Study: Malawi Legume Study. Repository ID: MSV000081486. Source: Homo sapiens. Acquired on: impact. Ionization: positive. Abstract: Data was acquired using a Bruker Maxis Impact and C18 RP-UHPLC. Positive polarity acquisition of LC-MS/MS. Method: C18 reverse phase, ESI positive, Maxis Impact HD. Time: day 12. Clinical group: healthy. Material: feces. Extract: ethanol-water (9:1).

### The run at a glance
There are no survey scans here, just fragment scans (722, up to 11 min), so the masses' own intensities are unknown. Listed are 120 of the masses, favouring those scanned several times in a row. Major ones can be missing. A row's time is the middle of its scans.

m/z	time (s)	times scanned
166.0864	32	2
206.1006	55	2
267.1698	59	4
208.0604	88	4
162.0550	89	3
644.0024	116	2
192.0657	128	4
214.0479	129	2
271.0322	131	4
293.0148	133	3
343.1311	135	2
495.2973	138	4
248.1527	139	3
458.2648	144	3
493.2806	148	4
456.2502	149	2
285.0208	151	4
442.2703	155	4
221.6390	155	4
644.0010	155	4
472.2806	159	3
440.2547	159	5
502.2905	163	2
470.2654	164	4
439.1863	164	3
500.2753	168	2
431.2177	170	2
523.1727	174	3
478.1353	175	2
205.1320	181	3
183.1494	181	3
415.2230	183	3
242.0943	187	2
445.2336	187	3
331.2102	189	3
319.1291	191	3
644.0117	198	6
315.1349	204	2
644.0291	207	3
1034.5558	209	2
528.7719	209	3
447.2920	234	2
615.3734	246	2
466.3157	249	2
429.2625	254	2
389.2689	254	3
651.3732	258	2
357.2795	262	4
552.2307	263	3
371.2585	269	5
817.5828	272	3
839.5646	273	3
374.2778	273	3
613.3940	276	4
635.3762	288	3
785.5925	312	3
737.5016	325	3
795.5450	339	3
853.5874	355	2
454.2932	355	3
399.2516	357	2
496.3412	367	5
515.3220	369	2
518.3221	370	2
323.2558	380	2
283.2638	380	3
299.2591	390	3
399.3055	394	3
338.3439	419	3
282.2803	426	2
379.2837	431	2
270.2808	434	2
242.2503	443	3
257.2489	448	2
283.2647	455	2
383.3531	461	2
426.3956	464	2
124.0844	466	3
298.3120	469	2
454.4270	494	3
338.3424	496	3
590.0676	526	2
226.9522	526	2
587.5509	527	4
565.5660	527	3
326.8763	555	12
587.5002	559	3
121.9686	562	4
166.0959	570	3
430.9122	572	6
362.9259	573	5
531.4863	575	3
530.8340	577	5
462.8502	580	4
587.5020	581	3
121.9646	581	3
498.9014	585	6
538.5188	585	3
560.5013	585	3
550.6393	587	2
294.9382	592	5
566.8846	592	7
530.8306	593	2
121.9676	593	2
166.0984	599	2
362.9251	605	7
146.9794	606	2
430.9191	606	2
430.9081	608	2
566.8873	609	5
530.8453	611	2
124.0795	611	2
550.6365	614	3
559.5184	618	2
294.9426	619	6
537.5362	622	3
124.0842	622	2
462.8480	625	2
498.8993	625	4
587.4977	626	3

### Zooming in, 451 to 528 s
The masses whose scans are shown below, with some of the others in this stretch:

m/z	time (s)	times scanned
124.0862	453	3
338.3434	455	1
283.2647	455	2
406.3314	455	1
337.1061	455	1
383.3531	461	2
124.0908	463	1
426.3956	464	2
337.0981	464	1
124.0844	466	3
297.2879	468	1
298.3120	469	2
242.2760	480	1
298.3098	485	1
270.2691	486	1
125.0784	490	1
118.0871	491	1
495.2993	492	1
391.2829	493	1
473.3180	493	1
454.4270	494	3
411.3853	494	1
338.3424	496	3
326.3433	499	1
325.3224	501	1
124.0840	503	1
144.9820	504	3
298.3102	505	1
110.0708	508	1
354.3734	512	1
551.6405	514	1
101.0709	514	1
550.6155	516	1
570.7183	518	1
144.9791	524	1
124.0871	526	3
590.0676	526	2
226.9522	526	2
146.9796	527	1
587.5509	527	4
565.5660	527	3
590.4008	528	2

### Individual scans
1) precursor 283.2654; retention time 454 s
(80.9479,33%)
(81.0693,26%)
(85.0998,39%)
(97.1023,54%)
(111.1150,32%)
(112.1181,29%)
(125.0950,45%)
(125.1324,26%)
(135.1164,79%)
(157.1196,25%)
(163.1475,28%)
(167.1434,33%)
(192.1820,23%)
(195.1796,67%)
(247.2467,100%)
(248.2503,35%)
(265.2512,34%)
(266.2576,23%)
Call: Best ion formula, uncertain: C18H35O2+.

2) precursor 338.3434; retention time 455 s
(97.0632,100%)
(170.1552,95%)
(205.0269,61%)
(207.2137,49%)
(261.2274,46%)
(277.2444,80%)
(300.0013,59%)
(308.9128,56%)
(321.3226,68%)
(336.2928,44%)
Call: Best ion formula, uncertain: C22H44NO+. This scan alone may not settle the call.

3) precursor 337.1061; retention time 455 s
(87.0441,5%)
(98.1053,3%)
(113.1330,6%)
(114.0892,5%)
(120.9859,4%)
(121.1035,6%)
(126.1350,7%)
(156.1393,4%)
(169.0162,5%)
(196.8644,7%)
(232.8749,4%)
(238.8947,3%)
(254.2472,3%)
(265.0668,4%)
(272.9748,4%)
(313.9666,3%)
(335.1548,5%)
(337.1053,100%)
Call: Best ion formula, uncertain: C18H18NaO5+. This ion alone may not settle the call.

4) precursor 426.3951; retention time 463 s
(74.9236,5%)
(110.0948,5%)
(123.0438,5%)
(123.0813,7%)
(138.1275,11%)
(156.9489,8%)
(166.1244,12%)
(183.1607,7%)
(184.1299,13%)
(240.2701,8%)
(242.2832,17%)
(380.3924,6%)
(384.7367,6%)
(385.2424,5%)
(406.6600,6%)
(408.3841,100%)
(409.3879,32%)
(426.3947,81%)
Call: Likely formula C26H51NO3 ([M+H]+, ion C26H52NO3+). This scan alone may not settle the call. Confidence 0.75.
Assigned peaks: 426.3947: precursor; 408.3841: C26H50NO2+ (loss of H2O); 242.2832: C16H36N+; 240.2701: C16H34N+; 138.1275: C9H16N+; 123.0813: C8H11O+; 123.0438: C7H7O2+

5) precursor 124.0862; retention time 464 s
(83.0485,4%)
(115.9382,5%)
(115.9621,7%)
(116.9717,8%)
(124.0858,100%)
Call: Ion formula C6H10N3+; adduct and structure open. This scan alone may not settle the call.

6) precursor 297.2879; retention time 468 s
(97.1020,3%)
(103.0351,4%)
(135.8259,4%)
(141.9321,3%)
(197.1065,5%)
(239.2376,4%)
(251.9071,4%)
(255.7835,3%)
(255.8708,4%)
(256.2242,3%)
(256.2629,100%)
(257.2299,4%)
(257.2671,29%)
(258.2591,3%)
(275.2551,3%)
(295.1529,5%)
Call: Best ion formula, uncertain: C18H37N2O+. This scan alone may not settle the call. Confidence 0.83.
Assigned peaks: 256.2629: C16H34NO+ (loss of C2H3N)

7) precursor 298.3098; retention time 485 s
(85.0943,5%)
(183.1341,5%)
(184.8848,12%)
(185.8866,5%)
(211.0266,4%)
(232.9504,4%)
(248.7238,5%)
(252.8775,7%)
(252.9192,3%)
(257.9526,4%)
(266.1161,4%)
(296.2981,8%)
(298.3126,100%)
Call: Best ion formula, uncertain: C19H40NO+.

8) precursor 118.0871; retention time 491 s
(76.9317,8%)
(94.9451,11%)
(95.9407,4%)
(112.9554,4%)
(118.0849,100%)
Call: Best ion formula, uncertain: C5H12NO2+. This scan alone may not settle the call.

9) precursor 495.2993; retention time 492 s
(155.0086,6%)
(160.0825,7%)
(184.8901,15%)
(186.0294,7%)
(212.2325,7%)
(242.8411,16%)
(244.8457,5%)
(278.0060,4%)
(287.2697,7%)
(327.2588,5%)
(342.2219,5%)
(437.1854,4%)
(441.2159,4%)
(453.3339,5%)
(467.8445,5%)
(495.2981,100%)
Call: Ion formula C29H45NaO3P+; adduct and structure open. This ion alone may not settle the call.

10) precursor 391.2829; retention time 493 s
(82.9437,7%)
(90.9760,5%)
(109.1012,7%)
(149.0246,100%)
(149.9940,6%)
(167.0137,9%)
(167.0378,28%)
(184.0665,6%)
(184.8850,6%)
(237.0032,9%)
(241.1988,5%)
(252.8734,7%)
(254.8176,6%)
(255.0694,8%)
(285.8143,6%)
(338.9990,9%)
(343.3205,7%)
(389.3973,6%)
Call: Likely formula C24H38O4 ([M+H]+, ion C24H39O4+). Confidence 0.84. Class: Benzene and substituted derivatives.
Assigned peaks: 149.0246: C8H5O3+; 109.1012: C8H13+
Candidates for C24H38O4 [M+H]+, with the chance of each: 2-hexadecoxycarbonylbenzoic acid, CCCCCCCCCCCCCCCCOC(=O)c1ccccc1C(=O)O, p=10%; Dioctyl Phthalate, CCCCCCCCOC(=O)c1ccccc1C(=O)OCCCCCCCC, p=5%; none of these, p=85%

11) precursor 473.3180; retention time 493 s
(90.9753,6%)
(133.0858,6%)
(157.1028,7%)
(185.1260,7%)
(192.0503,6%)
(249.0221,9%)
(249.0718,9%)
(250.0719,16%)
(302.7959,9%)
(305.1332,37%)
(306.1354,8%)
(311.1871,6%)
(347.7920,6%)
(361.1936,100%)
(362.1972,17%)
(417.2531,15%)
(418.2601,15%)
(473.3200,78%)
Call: Likely formula C29H45O3P ([M+H]+, ion C29H46O3P+). Confidence 0.76. Class: Benzene and substituted derivatives. This scan alone may not settle the call.
Assigned peaks: 473.3200: precursor; 417.2531: C25H38O3P+ (loss of C4H8); 361.1936: C21H30O3P+
Candidates for C29H45O3P [M+H]+, with the chance of each: bis(2,4-ditert-butylphenyl) methyl phosphite, COP(Oc1ccc(C(C)(C)C)cc1C(C)(C)C)Oc1ccc(C(C)(C)C)cc1C(C)(C)C, p=17%; CC(C)(C)c1ccc(OP(C)(=O)Oc2ccc(C(C)(C)C)cc2C(C)(C)C)c(C(C)(C)C)c1, p=15%; none of these, p=68%

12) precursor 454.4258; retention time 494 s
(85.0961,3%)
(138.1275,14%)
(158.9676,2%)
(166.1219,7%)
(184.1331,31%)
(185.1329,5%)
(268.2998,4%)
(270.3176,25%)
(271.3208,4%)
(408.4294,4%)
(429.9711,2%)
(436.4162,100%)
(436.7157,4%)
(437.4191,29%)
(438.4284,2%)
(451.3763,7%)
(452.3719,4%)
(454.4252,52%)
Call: Tentatively 10-(octadecylamino)-10-oxodecanoic acid, CCCCCCCCCCCCCCCCCCNC(=O)CCCCCCCCC(=O)O or a related isomer (C28H55NO3, [M+H]+). Confidence 0.64. Class: Fatty Acyls.
Assigned peaks: 454.4252: precursor; 436.4162: C28H54NO2+ (loss of H2O); 270.3176: C18H40N+; 185.1329: C14H17+; 184.1331: C10H18NO2+; 166.1219: C10H16NO+; 138.1275: C9H16N+

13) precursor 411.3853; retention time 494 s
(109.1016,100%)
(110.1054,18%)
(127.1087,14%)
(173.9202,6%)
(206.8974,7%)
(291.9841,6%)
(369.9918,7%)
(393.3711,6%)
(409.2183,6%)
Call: Best ion formula, uncertain: C26H51O3+. This scan alone may not settle the call. Confidence 0.90.
Assigned peaks: 393.3711: C26H49O2+ (loss of H2O); 109.1016: C8H13+

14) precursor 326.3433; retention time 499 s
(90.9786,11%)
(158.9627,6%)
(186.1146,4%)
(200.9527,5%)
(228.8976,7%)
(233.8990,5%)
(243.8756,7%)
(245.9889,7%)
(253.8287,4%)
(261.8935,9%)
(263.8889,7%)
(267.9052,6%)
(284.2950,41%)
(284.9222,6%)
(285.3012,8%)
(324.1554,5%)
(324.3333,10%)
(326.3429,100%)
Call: Best ion formula, uncertain: C21H44NO+. This scan alone may not settle the call.

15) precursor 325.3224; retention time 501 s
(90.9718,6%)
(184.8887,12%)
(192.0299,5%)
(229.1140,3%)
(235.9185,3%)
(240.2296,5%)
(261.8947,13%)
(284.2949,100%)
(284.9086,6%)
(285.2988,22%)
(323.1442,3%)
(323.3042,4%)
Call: Best ion formula, uncertain: C20H41N2O+. This scan alone may not settle the call. Confidence 0.84.
Assigned peaks: 284.2949: C18H38NO+ (loss of C2H3N)

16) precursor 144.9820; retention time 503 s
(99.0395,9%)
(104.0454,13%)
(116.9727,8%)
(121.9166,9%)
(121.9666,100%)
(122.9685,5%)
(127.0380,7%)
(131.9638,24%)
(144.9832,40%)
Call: Reads as inorganic or metal-containing ion. Confidence 0.80.

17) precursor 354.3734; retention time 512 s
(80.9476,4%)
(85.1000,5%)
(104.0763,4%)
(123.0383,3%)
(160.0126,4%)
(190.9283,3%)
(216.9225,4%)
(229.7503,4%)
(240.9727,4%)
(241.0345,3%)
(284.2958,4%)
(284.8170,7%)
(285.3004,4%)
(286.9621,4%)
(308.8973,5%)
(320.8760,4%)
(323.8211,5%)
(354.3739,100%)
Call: Best ion formula, uncertain: C23H48NO+. This scan alone may not settle the call.

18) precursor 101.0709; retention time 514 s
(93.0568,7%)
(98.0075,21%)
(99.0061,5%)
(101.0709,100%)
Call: Best ion formula, uncertain: C4H9N2O+.

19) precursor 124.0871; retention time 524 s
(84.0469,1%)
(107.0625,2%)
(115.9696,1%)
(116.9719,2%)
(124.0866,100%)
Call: Likely formula C6H9N3 ([M+H]+, ion C6H10N3+).

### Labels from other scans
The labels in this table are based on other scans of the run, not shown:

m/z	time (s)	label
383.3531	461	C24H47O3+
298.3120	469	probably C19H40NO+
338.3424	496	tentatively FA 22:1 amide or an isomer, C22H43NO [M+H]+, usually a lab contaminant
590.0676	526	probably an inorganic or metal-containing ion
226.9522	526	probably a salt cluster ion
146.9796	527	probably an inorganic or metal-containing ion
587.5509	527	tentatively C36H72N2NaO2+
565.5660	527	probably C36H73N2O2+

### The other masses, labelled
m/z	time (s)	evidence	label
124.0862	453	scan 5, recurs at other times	probably C6H10N3+ (perhaps background, or a peak's tail)
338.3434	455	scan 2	tentatively C22H44NO+
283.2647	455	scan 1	tentatively C18H35O2+
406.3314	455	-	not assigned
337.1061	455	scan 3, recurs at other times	tentatively C18H18NaO5+ (perhaps background, or a peak's tail)
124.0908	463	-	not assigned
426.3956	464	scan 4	probably C26H51NO3 [M+H]+
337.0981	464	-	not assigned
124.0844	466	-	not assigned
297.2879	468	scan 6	tentatively C18H37N2O+
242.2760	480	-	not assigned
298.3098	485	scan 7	tentatively C19H40NO+
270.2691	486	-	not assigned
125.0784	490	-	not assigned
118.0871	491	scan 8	tentatively C5H12NO2+
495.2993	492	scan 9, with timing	probably [M+Na]+ of the molecule that gives 473.3180 (C29H45O3P)
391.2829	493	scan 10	probably C24H38O4 [M+H]+
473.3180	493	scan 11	probably C29H45O3P [M+H]+
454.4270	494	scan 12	tentatively 10-(octadecylamino)-10-oxodecanoic acid or an isomer, C28H55NO3 [M+H]+, usually a lab contaminant
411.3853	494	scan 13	tentatively C26H51O3+
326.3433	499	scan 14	tentatively C21H44NO+
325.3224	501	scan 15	tentatively C20H41N2O+
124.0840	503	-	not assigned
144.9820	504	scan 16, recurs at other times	probably an inorganic or metal-containing ion (perhaps background, or a peak's tail)
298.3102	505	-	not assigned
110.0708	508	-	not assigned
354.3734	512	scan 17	tentatively C23H48NO+
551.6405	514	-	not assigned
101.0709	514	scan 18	tentatively C4H9N2O+
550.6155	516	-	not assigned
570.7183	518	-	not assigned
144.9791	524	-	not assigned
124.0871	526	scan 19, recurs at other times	probably C6H9N3 [M+H]+ (perhaps background, or a peak's tail)
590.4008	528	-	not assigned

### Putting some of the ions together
- At 493 s, 2 masses probably come from one molecule, C29H45O3P: 473.3180 [M+H]+ and 495.2993 [M+Na]+.